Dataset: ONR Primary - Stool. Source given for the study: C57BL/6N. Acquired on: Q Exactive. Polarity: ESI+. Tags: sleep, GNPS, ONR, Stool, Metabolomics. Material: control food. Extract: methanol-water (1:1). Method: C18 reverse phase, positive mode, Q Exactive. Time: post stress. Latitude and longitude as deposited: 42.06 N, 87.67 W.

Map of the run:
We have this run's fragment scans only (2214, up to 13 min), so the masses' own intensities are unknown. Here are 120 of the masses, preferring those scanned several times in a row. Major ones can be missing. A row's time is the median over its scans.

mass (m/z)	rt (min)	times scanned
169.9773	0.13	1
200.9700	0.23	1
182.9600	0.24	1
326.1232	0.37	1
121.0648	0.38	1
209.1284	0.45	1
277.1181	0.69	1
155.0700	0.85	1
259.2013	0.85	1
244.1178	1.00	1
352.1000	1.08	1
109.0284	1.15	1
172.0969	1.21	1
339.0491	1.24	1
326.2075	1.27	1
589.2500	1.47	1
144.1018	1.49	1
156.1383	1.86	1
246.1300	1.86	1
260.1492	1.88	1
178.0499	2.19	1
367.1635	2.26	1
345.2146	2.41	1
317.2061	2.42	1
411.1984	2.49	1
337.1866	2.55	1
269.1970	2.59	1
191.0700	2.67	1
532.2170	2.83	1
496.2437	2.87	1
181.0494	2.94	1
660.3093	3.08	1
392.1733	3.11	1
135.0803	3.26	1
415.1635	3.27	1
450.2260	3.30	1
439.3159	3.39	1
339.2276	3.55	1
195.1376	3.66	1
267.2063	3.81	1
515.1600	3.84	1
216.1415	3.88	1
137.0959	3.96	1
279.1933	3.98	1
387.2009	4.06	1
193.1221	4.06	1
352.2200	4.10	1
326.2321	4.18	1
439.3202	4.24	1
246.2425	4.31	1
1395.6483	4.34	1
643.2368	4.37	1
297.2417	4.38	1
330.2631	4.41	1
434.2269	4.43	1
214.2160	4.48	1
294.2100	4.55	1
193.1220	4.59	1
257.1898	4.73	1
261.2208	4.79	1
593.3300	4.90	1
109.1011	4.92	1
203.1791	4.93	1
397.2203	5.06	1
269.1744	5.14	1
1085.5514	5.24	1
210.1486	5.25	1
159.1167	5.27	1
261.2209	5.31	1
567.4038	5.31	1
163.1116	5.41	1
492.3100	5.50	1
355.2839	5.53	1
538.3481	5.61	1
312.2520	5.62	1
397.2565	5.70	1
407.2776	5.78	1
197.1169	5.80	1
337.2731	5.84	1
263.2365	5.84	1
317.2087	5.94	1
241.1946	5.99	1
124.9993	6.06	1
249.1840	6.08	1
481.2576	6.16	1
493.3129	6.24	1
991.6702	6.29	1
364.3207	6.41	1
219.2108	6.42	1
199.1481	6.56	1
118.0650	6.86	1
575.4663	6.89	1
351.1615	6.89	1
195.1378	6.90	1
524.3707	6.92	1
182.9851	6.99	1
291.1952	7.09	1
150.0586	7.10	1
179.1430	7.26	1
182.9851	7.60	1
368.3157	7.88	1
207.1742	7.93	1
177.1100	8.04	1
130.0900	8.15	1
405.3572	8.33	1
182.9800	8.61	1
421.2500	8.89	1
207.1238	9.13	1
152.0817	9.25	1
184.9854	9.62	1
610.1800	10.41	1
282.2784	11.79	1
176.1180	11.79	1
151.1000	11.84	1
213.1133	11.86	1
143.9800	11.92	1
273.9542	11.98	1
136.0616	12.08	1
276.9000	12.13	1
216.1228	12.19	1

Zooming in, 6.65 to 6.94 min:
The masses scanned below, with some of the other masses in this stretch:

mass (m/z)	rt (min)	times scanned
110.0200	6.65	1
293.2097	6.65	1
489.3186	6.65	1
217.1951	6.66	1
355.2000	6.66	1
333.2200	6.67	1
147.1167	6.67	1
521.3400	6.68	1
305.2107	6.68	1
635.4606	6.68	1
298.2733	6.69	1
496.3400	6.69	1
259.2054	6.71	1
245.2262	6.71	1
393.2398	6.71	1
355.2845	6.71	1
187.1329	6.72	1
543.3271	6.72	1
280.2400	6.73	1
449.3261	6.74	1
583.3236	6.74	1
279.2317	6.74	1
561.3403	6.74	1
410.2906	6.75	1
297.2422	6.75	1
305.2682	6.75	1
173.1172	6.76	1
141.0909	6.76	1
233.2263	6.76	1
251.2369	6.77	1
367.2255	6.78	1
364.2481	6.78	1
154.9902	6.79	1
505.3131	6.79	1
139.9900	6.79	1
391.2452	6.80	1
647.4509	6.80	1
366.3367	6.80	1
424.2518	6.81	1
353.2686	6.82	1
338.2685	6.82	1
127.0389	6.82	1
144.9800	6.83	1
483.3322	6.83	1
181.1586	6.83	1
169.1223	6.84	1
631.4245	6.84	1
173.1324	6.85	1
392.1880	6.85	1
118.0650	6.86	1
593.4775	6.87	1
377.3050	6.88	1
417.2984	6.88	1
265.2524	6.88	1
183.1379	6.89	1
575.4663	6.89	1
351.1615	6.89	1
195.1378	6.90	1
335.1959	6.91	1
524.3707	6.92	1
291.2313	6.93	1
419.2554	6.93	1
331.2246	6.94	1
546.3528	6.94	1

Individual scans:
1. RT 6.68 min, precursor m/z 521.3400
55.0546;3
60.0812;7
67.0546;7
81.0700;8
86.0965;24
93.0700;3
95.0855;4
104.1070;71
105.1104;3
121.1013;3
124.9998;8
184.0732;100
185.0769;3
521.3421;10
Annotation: Small ions: 104.1070 C5H14NO+, 86.0965 C5H12N+, 81.0700 C6H9+, 67.0546 C5H7+, 60.0812 C3H10N+.

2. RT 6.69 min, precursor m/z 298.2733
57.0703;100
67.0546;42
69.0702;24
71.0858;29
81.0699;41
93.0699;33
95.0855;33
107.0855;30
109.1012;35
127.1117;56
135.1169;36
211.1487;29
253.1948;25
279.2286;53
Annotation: Composition C18H36NO2+; not identified further.

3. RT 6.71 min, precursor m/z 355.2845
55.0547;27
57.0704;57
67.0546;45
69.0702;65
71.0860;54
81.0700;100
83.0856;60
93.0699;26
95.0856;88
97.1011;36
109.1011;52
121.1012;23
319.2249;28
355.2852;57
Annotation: Composition C21H39O4+; not identified further.

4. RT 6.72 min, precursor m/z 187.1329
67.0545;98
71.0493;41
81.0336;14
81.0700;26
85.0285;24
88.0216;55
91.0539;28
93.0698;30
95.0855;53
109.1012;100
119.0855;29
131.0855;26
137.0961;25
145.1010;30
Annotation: Ion C10H19O3+, likely [M+H]+ of C10H18O3; structure open.
Possible structures for C10H18O3 [M+H]+ (probability):
Methyl 9-oxononanoate, COC(=O)CCCCCCCC=O 6%
methyl 2-formyloctanoate, CCCCCCC(C=O)C(=O)OC 4%
none of these 90%

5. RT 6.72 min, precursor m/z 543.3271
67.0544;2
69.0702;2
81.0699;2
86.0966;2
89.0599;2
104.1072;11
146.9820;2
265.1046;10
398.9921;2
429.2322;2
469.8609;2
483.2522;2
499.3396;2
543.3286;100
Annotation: Small ions: 104.1072 C5H14NO+, 89.0599 C4H9O2+, 86.0966 C5H12N+, 81.0699 C6H9+, 67.0544 C5H7+.

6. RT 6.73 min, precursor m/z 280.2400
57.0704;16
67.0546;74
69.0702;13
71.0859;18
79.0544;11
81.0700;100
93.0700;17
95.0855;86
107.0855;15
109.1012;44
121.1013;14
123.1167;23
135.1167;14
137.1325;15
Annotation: Small ions: 123.1167 C9H15+, 109.1012 C8H13+, 95.0855 C7H11+, 81.0700 C6H9+, 67.0546 C5H7+.

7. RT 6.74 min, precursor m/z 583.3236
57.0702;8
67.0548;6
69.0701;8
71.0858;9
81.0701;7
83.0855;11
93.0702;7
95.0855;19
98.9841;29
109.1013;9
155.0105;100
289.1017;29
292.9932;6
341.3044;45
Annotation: Probably LPI 18:0, C27H53O12P, as [M+H-H2O]+.

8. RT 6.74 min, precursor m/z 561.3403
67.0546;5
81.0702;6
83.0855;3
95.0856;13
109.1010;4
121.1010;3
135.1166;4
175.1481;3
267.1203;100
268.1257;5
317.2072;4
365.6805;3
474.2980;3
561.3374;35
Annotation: Formula candidates: C30H50NaO8+, score 0.11. Small ions: 95.0856 C7H11+, 81.0702 C6H9+.

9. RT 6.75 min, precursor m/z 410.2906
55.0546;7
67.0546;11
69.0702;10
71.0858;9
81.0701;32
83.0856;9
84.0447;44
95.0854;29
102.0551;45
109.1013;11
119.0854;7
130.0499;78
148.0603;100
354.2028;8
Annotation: Ion C23H40NO5+, likely [M+H]+ of C23H39NO5; structure open. Likely class: Carboxylic acids and derivatives.

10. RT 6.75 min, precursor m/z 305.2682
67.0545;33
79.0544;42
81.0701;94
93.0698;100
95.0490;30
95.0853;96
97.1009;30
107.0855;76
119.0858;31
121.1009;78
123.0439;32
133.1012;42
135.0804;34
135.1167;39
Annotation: Formula candidates: C17H37O4+, score 0.75. If right, neutral C17H36O4, [M+H]+. Small ions: 95.0853 C7H11+, 93.0698 C7H9+, 81.0701 C6H9+, 79.0544 C6H7+, 67.0545 C5H7+.

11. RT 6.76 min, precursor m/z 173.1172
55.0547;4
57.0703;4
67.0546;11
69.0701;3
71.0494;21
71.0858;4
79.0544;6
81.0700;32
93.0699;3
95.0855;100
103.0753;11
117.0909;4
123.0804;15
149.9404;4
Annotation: Ion C9H17O3+, likely [M+H]+ of C9H16O3; structure open.

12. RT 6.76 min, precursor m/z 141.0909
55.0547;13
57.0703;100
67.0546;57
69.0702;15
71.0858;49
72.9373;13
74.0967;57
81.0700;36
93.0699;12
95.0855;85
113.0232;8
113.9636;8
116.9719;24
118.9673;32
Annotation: Ion C8H13O2+, likely [M+H]+ of C8H12O2; structure open.

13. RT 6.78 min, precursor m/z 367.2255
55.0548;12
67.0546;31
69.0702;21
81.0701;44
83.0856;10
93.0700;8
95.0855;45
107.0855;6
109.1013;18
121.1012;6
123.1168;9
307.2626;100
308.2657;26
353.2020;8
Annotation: Best ion formula, uncertain: C17H36O6P+. This spectrum alone may not be enough to confirm it.

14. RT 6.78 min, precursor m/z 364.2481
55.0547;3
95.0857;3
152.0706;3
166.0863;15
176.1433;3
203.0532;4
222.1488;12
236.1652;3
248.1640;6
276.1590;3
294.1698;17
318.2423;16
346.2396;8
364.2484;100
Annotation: Ion C21H34NO4+, likely [M+H]+ of C21H33NO4; structure open. Likely class: Carboxylic acids and derivatives.

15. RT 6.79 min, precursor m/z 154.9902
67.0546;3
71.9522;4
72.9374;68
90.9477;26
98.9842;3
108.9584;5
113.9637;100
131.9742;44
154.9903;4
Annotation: Reads as inorganic or metal-containing ion.

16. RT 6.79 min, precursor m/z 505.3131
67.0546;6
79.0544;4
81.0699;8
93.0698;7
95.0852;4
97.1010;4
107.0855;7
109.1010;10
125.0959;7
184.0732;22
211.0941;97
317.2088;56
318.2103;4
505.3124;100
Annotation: Ion C27H46NaO7+, likely [M+Na]+ of C27H46O7; structure open. A better scan would help confirm this.

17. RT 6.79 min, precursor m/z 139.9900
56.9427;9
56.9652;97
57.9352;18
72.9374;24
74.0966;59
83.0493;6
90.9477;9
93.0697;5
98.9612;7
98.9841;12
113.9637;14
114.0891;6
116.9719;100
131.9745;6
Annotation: Reads as inorganic or metal-containing ion.

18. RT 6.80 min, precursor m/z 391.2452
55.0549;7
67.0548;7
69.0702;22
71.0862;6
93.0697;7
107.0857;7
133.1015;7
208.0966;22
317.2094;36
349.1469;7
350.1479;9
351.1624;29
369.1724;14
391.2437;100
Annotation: Best ion formula, uncertain: C21H36NaO5+.

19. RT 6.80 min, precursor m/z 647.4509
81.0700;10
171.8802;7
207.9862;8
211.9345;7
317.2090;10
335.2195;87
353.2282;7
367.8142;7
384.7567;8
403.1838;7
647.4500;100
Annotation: Best ion formula, uncertain: C36H64NaO8+. A better scan would help confirm this.

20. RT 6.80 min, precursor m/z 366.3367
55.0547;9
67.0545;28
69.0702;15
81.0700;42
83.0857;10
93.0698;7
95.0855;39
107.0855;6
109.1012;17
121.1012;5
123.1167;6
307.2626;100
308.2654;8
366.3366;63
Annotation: Tentatively the lipid FA 18:2 ester of choline (C23H44NO2, [M]+).

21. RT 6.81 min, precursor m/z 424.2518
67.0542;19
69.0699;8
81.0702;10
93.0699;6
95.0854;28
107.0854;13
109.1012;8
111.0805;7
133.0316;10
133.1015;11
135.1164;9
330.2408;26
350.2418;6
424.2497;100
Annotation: Formula candidates: C19H38NO9+, score 0.24. Small ions: 133.1015 C10H13+, 107.0854 C8H11+, 95.0854 C7H11+, 81.0702 C6H9+, 67.0542 C5H7+.

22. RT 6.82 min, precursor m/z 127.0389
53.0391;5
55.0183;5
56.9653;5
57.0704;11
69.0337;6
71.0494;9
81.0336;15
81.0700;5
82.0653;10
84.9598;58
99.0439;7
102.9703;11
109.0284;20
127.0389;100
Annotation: Best ion formula, uncertain: C6H7O3+.

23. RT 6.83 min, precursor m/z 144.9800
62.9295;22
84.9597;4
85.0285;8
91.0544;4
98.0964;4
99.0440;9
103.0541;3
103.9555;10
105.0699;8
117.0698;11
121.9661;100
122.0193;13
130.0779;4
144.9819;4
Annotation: Reads as inorganic or metal-containing ion.

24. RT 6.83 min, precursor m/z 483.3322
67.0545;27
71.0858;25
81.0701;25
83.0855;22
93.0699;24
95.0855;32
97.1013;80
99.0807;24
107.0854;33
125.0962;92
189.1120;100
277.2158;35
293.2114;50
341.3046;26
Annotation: Comes out with scan 16, and together they fit one molecule, C27H46O7, as [M+Na]+ there and [M+H]+ here. From this scan alone: Formula candidates: C27H47O7+, score 0.56. If right, neutral C27H46O7, [M+H]+. Small ions: 125.0962 C8H13O+, 107.0854 C8H11+, 97.1013 C7H13+, 95.0855 C7H11+, 67.0545 C5H7+.

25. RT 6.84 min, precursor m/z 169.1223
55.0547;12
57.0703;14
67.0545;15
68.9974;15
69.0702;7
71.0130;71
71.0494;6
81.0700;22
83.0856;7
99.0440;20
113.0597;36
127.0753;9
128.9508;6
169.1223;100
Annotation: Composition C10H17O2+; not identified further.

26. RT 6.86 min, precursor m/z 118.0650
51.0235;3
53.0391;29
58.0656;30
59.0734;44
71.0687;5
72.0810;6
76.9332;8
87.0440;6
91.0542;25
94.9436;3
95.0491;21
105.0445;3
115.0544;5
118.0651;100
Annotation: Composition C8H8N+; not identified further.

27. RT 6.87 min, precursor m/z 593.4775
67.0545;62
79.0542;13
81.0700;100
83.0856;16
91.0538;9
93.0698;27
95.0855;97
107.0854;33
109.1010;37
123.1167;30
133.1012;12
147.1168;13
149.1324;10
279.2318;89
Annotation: Composition C36H65O6+; not identified further.

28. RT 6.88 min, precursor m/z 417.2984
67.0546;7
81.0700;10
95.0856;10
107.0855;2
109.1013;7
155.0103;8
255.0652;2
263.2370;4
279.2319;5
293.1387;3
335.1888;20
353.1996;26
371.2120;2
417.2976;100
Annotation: Best ion formula, uncertain: C26H41O4+. A better scan would help confirm this.

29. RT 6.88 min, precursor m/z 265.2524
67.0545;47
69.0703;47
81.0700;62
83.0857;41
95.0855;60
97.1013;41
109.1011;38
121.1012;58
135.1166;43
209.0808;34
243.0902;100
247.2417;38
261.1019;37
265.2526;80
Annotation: Composition C18H33O+; not identified further. Likely class: Fatty Acyls.

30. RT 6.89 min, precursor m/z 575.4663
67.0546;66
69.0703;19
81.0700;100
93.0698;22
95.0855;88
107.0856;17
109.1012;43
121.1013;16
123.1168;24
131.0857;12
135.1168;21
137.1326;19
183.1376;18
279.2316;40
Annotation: Best ion formula, uncertain: C36H63O5+. Likely class: Glycerolipids.

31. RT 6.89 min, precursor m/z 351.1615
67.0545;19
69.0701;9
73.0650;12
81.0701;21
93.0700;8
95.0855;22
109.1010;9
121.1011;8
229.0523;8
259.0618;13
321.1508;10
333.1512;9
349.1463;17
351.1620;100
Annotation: Best ion formula, uncertain: C19H27O4S+. A better scan would help confirm this.
Possible structures for C19H26O4S [M+H]+ (probability):
Propargite, C#CCOS(=O)OC1CCCCC1Oc1ccc(C(C)(C)C)cc1 32%
none of these 68%

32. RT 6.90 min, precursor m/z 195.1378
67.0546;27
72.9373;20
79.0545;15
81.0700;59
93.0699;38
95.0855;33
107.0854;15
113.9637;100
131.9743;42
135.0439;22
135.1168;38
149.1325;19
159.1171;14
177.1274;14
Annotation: Ion C12H19O2+, likely [M+H]+ of C12H18O2; structure open. Likely class: Lactones.

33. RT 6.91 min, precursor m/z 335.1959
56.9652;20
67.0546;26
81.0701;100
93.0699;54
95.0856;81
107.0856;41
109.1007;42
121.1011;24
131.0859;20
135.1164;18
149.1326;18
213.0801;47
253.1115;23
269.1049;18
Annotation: Formula candidates: C18H27N2O4+, score 0.28. Small ions: 109.1007 C8H13+, 107.0856 C8H11+, 95.0856 C7H11+, 93.0699 C7H9+, 81.0701 C6H9+.

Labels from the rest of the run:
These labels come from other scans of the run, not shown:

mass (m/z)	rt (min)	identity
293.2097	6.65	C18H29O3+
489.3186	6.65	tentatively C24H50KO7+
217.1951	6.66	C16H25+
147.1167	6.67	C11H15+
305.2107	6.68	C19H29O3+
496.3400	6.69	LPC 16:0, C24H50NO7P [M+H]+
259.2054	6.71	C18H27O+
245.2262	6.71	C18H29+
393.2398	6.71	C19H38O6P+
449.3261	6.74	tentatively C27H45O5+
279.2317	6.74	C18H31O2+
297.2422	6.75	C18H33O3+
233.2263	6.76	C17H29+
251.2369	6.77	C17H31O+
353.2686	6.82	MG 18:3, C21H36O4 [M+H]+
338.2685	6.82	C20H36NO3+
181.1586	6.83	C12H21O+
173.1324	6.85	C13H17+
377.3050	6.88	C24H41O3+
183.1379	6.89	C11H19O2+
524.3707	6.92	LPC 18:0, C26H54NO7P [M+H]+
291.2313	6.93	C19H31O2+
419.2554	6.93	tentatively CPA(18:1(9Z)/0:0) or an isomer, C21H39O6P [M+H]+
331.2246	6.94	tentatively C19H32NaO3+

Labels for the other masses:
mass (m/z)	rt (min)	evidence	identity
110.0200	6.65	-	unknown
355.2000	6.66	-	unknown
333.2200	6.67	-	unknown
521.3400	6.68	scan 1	unknown
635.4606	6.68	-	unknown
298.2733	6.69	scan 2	C18H36NO2+
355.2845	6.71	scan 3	C21H39O4+
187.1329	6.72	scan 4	probably C10H18O3 [M+H]+
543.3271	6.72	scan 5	unknown
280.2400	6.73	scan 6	unknown
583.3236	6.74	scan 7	likely LPI 18:0, C27H53O12P [M+H-H2O]+
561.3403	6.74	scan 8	unknown
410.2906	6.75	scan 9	probably C23H39NO5 [M+H]+
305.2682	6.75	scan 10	unknown
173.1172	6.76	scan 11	probably C9H16O3 [M+H]+
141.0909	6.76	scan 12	probably C8H12O2 [M+H]+
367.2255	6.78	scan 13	tentatively C17H36O6P+
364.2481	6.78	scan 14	probably C21H33NO4 [M+H]+
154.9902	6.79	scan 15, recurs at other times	probably an inorganic or metal-containing ion (perhaps background, or a peak's tail)
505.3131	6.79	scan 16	probably C27H46O7 [M+Na]+
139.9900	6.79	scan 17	probably an inorganic or metal-containing ion
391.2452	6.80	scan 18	tentatively C21H36NaO5+
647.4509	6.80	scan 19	tentatively C36H64NaO8+
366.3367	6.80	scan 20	tentatively FA 18:2 ester of choline, C23H44NO2 [M]+
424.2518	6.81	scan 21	unknown
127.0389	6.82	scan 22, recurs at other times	tentatively C6H7O3+ (perhaps background, or a peak's tail)
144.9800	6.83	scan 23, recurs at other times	probably an inorganic or metal-containing ion (perhaps background, or a peak's tail)
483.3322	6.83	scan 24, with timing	probably [M+H]+ of the molecule that gives 505.3131 (C27H46O7)
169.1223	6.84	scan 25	C10H17O2+
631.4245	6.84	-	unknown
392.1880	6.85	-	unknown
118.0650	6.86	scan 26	probably C8H8N+
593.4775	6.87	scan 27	C36H65O6+
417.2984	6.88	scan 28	tentatively C26H41O4+
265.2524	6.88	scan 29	C18H33O+
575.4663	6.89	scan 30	tentatively C36H63O5+
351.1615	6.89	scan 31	tentatively C19H27O4S+
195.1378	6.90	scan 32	probably C12H18O2 [M+H]+
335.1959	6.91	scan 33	unknown
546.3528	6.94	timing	probably [M+Na]+ of the molecule that gives 524.3707 (LPC 18:0)

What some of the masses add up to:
- At 6.79 min, 2 masses probably come from one molecule, C27H46O7: 505.3131 [M+Na]+ and 483.3322 [M+H]+.
- At 6.92 min, 2 masses probably come from one molecule, LPC 18:0 (C26H54NO7P): 524.3707 [M+H]+ and 546.3528 [M+Na]+.